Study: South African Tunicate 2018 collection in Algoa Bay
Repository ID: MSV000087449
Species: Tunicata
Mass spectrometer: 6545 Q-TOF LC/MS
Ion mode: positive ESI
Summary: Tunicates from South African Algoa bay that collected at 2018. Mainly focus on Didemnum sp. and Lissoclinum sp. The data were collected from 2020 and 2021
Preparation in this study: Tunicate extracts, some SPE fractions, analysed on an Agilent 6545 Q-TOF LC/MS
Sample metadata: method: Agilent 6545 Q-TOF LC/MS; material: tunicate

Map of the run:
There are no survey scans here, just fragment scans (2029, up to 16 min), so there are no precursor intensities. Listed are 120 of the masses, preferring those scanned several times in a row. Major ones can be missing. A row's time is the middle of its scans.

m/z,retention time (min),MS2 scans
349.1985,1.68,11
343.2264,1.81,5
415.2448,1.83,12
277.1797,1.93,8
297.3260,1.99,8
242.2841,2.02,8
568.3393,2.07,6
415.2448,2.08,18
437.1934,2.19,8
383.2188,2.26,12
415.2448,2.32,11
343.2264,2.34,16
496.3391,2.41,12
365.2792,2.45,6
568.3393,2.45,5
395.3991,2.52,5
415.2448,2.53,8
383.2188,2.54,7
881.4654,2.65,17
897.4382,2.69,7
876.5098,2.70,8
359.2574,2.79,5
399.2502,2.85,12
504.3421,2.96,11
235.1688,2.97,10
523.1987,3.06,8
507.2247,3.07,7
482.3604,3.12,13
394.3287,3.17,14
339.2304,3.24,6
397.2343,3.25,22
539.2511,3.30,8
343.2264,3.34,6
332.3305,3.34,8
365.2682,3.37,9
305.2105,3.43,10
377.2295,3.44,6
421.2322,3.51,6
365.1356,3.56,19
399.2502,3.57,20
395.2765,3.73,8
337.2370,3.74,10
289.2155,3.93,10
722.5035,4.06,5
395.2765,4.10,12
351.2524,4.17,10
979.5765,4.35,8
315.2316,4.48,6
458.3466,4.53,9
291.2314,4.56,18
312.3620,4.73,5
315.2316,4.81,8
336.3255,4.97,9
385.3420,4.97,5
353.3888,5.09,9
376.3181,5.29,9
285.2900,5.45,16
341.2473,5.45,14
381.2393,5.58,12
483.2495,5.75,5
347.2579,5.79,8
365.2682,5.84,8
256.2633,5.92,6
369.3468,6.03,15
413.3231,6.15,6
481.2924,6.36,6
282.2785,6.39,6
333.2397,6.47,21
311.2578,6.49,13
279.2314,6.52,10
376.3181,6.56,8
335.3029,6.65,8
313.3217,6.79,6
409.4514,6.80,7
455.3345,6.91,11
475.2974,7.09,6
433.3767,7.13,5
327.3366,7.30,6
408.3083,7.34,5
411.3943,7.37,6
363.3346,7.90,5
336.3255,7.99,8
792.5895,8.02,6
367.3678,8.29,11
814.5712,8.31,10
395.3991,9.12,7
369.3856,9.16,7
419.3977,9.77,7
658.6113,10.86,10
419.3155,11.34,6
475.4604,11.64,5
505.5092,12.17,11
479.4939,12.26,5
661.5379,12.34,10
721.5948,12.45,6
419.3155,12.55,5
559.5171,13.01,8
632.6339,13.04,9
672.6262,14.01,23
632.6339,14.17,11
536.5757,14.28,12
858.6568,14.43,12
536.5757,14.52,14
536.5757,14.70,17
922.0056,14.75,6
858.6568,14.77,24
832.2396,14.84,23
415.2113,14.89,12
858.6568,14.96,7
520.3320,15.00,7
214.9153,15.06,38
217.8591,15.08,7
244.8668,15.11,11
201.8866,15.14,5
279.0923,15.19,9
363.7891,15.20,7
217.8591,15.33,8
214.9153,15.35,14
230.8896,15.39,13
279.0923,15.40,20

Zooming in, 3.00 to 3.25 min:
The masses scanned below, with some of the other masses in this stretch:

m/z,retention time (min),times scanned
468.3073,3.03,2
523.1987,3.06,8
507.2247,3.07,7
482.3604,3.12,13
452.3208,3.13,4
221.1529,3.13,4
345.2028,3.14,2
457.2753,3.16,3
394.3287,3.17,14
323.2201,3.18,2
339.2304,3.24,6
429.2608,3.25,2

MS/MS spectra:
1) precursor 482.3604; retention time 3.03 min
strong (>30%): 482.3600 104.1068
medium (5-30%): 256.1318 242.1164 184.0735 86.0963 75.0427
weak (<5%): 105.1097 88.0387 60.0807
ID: [M+H]+ of C24H52NO6P. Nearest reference: LPC O-16:0; the fit is partial.
Annotated peaks:
- 60.0807: C3H10N+
- 86.0963: C5H12N+
- 104.1068: C5H14NO+
- 184.0735: C5H15NO4P+
- 482.3600: C24H53NO6P+ (precursor)

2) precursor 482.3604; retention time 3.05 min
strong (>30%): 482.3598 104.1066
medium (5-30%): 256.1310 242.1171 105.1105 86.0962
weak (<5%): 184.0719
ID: Tentative: LPC O-16:0 (C24H52NO6P, [M+H]+).
Annotated peaks:
- 86.0962: C5H12N+
- 104.1066: C5H14NO+
- 184.0719: C5H15NO4P+
- 482.3598: C24H53NO6P+ (precursor)

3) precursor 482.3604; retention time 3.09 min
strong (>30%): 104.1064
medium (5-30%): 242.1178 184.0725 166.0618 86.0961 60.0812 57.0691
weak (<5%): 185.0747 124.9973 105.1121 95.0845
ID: C24H53NO6P+; most likely C24H52NO6P as [M+H]+. No structure assigned.
Annotated peaks:
- 57.0691: C4H9+
- 60.0812: C3H10N+
- 86.0961: C5H12N+
- 104.1064: C5H14NO+
- 166.0618: C5H13NO3P+
- 184.0725: C5H15NO4P+

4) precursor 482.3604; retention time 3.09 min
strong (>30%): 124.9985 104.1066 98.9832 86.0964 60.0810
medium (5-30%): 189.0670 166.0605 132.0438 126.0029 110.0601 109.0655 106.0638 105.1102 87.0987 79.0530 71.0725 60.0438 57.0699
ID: C24H53NO6P+; most likely C24H52NO6P as [M+H]+. No structure assigned.
Annotated peaks:
- 57.0699: C4H9+
- 60.0438: C2H6NO+
- 60.0810: C3H10N+
- 79.0530: C6H7+
- 86.0964: C5H12N+
- 98.9832: H4O4P+
- 104.1066: C5H14NO+
- 106.0638: C7H8N+
- 110.0601: C6H8NO+
- 124.9985: C2H6O4P+
- 132.0438: C8H6NO+
- 189.0670: C8H14O3P+

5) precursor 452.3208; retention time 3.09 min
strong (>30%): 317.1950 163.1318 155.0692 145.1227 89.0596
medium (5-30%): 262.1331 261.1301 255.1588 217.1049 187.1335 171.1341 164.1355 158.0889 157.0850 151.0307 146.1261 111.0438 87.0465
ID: [M+NH4]+ of C22H42O8; a weak lead is Bis[2-(2-butoxyethoxy)ethyl] hexandioate, CCCCOCCOCCOC(=O)CCCCC(=O)OCCOCCOCCCC or something close to it.
Possible structures for C22H42O8 [M+NH4]+ (probability):
- Bis[2-(2-butoxyethoxy)ethyl] hexandioate, CCCCOCCOCCOC(=O)CCCCC(=O)OCCOCCOCCCC: 31%
- something else: 69%
Annotated peaks:
- 89.0596: C4H9O2+
- 111.0438: C6H7O2+
- 145.1227: C8H17O2+
- 155.0692: C8H11O3+
- 157.0850: C8H13O3+
- 163.1318: C8H19O3+

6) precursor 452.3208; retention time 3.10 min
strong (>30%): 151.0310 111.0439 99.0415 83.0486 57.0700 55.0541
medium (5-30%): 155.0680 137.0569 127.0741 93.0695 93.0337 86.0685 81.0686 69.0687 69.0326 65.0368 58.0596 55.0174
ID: [M+NH4]+ of C22H42O8; a weak lead is Bis[2-(2-butoxyethoxy)ethyl] hexandioate, CCCCOCCOCCOC(=O)CCCCC(=O)OCCOCCOCCCC or something close to it.
Possible structures for C22H42O8 [M+NH4]+ (probability):
- Bis[2-(2-butoxyethoxy)ethyl] hexandioate, CCCCOCCOCCOC(=O)CCCCC(=O)OCCOCCOCCCC: 43%
- CCCCCCCCCCCC(=O)OCC(O)C1OCC(OCCO)C1OCCO: 28%
- something else: 29%
Annotated peaks:
- 55.0174: C3H3O+
- 55.0541: C4H7+
- 57.0700: C4H9+
- 69.0326: C4H5O+
- 69.0687: C5H9+
- 81.0686: C6H9+
- 83.0486: C5H7O+
- 93.0337: C6H5O+
- 93.0695: C7H9+
- 111.0439: C6H7O2+
- 127.0741: C7H11O2+

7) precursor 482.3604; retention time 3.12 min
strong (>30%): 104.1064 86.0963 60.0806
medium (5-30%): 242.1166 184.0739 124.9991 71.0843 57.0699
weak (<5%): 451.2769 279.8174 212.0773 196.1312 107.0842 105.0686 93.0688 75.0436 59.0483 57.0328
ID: C24H53NO6P+; most likely C24H52NO6P as [M+H]+. No structure assigned.
Annotated peaks:
- 57.0328: C3H5O+
- 57.0699: C4H9+
- 60.0806: C3H10N+
- 71.0843: C5H11+
- 75.0436: C3H7O2+
- 86.0963: C5H12N+
- 93.0688: C7H9+
- 104.1064: C5H14NO+
- 105.0686: C8H9+
- 107.0842: C8H11+
- 124.9991: C2H6O4P+

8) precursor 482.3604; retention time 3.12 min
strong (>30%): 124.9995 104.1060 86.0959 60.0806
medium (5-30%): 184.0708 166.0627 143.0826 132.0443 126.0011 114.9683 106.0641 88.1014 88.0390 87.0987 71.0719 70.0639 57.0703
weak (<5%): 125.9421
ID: C24H53NO6P+; most likely C24H52NO6P as [M+H]+. No structure assigned.
Annotated peaks:
- 57.0703: C4H9+
- 60.0806: C3H10N+
- 70.0639: C4H8N+
- 86.0959: C5H12N+
- 88.0390: C3H6NO2+
- 104.1060: C5H14NO+
- 106.0641: C7H8N+
- 124.9995: C2H6O4P+
- 132.0443: C8H6NO+
- 166.0627: C5H13NO3P+

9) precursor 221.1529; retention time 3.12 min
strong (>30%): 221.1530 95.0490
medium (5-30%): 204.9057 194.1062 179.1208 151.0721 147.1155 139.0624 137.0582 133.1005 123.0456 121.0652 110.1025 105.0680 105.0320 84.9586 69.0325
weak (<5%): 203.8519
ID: Best ion formula, uncertain: C14H21O2+.
Annotated peaks:
- 69.0325: C4H5O+
- 95.0490: C6H7O+
- 121.0652: C8H9O+
- 133.1005: C10H13+
- 137.0582: C8H9O2+
- 147.1155: C11H15+
- 221.1530: C14H21O2+ (precursor)

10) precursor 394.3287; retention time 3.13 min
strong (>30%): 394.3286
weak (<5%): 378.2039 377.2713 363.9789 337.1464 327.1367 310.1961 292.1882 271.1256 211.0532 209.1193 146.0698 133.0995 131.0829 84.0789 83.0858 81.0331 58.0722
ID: Best ion formula, uncertain: C22H45NNaO3+. Another ion of the same compound would help confirm this.

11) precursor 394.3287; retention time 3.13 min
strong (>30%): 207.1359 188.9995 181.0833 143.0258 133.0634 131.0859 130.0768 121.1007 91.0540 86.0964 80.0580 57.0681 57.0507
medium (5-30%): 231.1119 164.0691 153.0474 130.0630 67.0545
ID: Best ion formula, uncertain: C22H45NNaO3+. Another ion of the same compound would help confirm this.
Annotated peaks:
- 67.0545: C5H7+
- 86.0964: C5H12N+
- 91.0540: C7H7+
- 121.1007: C9H13+
- 131.0859: C10H11+
- 181.0833: C8H14NaO3+
- 207.1359: C11H20NaO2+

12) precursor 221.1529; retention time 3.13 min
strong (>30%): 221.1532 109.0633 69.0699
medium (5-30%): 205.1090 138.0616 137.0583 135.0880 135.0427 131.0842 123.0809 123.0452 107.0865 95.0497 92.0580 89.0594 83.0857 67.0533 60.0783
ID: The ion is C14H21O2+. This scan alone may not settle the call.
Possible structures for C14H20O2 [M+H]+ (probability):
- 2-(6-methylheptan-2-yl)cyclohexa-2,5-diene-1,4-dione, CC(C)CCCC(C)C1=CC(=O)C=CC1=O: 12%
- 1-(3-hexoxyphenyl)ethanone, CCCCCCOc1cccc(C(C)=O)c1: 4%
- something else: 84%
Annotated peaks:
- 67.0533: C5H7+
- 69.0699: C5H9+
- 83.0857: C6H11+
- 95.0497: C6H7O+
- 123.0809: C8H11O+
- 131.0842: C10H11+
- 135.0427: C8H7O2+
- 137.0583: C8H9O2+
- 221.1532: C14H21O2+ (precursor)

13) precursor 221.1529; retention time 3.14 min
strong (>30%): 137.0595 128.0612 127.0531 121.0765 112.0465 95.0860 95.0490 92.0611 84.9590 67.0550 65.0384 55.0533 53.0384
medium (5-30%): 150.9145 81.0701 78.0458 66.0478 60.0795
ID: Best ion formula, uncertain: C14H21O2+.
Possible structures for C14H20O2 [M+H]+ (probability):
- cyclohex-3-en-1-ylmethyl cyclohex-3-ene-1-carboxylate, O=C(OCC1CC=CCC1)C1CC=CCC1: 7%
- cyclohexen-1-ylmethyl cyclohex-2-ene-1-carboxylate, O=C(OCC1=CCCCC1)C1C=CCCC1: 4%
- 13-Tetradecene-1,3-diyne-6,7-diol, C#CC#CCC(O)C(O)CCCCCC=C: 3%
- something else: 86%
Annotated peaks:
- 53.0384: C4H5+
- 55.0533: C4H7+
- 65.0384: C5H5+
- 67.0550: C5H7+
- 78.0458: C6H6+•
- 81.0701: C6H9+
- 92.0611: C7H8+•
- 95.0490: C6H7O+
- 95.0860: C7H11+
- 137.0595: C8H9O2+

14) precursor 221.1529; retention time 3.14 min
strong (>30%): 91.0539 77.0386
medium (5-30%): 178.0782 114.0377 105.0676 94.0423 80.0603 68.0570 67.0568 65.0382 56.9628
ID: Best ion formula, uncertain: C14H21O2+.
Possible structures for C14H20O2 [M+H]+ (probability):
- 13-Tetradecene-1,3-diyne-6,7-diol, C#CC#CCC(O)C(O)CCCCCC=C: 14%
- something else: 86%
Annotated peaks:
- 65.0382: C5H5+
- 77.0386: C6H5+
- 91.0539: C7H7+

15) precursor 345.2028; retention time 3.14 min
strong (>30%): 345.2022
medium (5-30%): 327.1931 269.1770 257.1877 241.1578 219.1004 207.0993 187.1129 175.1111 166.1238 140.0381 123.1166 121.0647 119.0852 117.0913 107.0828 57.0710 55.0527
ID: Best ion formula, uncertain: C19H30NaO4+. This scan alone may not settle the call.

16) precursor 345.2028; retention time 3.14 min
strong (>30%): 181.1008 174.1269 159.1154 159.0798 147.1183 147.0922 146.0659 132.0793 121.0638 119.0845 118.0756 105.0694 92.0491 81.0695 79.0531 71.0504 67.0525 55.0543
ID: Best ion formula, uncertain: C19H30NaO4+. This scan alone may not settle the call.
Possible structures for C19H30O4 [M+Na]+ (probability):
- Rapanone, CCCCCCCCCCCCCC1=C(O)C(=O)C=C(O)C1=O: 6%
- decylubiquinone, CCCCCCCCCCC1=C(C)C(=O)C(OC)=C(OC)C1=O: 5%
- something else: 89%
Annotated peaks:
- 55.0543: C4H7+
- 79.0531: C6H7+
- 81.0695: C6H9+
- 105.0694: C8H9+
- 119.0845: C9H11+
- 121.0638: C8H9O+
- 159.0798: C11H11O+
- 159.1154: C12H15+
- 181.1008: C14H13+

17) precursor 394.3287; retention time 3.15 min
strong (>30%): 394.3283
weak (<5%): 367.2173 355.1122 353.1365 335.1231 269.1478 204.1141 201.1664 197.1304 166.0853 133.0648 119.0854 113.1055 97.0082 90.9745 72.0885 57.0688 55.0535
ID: Small ions: 119.0854 C9H11+, 57.0688 C4H9+, 55.0535 C4H7+.

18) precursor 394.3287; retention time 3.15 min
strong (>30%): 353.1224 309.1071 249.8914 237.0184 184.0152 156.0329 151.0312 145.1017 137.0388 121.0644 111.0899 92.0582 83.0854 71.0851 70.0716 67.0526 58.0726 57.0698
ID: Small ions: 83.0854 C6H11+, 71.0851 C5H11+, 57.0698 C4H9+.

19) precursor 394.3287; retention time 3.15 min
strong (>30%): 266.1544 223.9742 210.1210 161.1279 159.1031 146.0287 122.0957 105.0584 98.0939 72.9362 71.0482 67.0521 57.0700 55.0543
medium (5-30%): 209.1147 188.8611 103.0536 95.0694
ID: Small ions: 122.0957 C8H12N+, 103.0536 C8H7+, 57.0700 C4H9+, 55.0543 C4H7+.

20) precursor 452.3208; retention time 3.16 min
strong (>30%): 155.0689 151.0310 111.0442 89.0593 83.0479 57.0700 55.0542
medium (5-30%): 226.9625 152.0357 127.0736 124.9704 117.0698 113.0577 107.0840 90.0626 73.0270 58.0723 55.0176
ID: [M+NH4]+ of C22H42O8; best candidate, uncertain: Bis[2-(2-butoxyethoxy)ethyl] hexandioate, CCCCOCCOCCOC(=O)CCCCC(=O)OCCOCCOCCCC.
Possible structures for C22H42O8 [M+NH4]+ (probability):
- Bis[2-(2-butoxyethoxy)ethyl] hexandioate, CCCCOCCOCCOC(=O)CCCCC(=O)OCCOCCOCCCC: 54%
- CCCCCCCCCCCC(=O)OCC(O)C1OCC(OCCO)C1OCCO: 3%
- something else: 43%
Annotated peaks:
- 55.0176: C3H3O+
- 55.0542: C4H7+
- 57.0700: C4H9+
- 83.0479: C5H7O+
- 89.0593: C4H9O2+
- 111.0442: C6H7O2+
- 117.0698: C9H9+
- 155.0689: C8H11O3+

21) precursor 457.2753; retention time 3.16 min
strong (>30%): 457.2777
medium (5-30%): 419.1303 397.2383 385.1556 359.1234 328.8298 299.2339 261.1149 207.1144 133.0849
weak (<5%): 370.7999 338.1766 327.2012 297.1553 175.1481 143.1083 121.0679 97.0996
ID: Elutes with scan 5, and the two masses fit one molecule, C22H42O8, as [M+NH4]+ there and [M+Na]+ here. So this ion is probably C22H42NaO8+.

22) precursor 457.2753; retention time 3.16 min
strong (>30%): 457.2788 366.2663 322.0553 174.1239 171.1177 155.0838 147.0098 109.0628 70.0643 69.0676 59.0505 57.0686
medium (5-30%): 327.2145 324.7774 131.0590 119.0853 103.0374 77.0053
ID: Comes out with scan 5, and the two masses fit one molecule, C22H42O8, as [M+NH4]+ there and [M+Na]+ here. Going by this scan only: Small ions: 119.0853 C9H11+, 70.0643 C4H8N+. Commonly read as 70.0643 (proline immonium), though other structures fit.

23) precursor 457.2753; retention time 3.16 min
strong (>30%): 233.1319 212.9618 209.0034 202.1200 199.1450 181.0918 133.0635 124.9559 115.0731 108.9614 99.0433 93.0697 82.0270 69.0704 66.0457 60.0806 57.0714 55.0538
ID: Comes out with scan 5, and together they fit one molecule, C22H42O8, as [M+NH4]+ there and [M+Na]+ here. So this ion is probably C22H42NaO8+.

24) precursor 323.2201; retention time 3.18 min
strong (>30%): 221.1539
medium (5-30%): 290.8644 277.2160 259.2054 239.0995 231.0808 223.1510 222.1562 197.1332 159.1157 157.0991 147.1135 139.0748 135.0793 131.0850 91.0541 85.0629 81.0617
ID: Best ion formula, uncertain: C19H31O4+. This scan alone may not settle the call. Some main peaks are unassigned, so the spectrum may be mixed.

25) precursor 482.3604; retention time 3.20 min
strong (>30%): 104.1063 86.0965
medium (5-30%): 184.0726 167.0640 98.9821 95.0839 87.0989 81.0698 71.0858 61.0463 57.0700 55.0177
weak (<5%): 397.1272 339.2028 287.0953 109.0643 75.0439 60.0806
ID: C24H52NO6P, [M+H]+: LPC O-16:0 or an isomer (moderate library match).
Annotated peaks:
- 57.0700: C4H9+
- 60.0806: C3H10N+
- 71.0858: C5H11+
- 75.0439: C3H7O2+
- 86.0965: C5H12N+
- 104.1063: C5H14NO+
- 184.0726: C5H15NO4P+

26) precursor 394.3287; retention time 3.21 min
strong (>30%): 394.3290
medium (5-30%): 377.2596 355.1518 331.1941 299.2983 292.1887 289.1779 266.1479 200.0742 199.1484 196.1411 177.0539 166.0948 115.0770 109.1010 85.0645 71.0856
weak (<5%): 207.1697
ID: Small ions: 109.1010 C8H13+, 71.0856 C5H11+.

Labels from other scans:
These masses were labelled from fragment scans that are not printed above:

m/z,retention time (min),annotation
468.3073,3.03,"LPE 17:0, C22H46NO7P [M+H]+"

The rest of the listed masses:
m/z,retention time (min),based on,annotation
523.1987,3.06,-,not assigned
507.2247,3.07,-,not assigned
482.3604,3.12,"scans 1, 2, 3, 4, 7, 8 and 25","tentatively LPC O-16:0 or an isomer, C24H52NO6P [M+H]+"
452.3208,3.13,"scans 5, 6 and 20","tentatively Bis[2-(2-butoxyethoxy)ethyl] hexandioate or an isomer, C22H42O8 [M+NH4]+, usually a lab contaminant"
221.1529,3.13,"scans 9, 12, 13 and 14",tentatively C14H21O2+
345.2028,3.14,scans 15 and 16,tentatively C19H30NaO4+
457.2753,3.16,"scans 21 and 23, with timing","probably [M+Na]+ of the molecule that gives 452.3208 (tentatively Bis[2-(2-butoxyethoxy)ethyl] hexandioate or an isomer), usually a lab contaminant"
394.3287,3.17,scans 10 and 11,tentatively C22H45NNaO3+
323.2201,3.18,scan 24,tentatively C19H31O4+ (the spectrum may be mixed)
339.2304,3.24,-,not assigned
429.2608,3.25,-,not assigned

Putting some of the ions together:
- At 3.13 min, 2 masses probably come from one molecule, tentatively Bis[2-(2-butoxyethoxy)ethyl] hexandioate or an isomer (C22H42O8), usually a lab contaminant: 452.3208 [M+NH4]+ and 457.2753 [M+Na]+.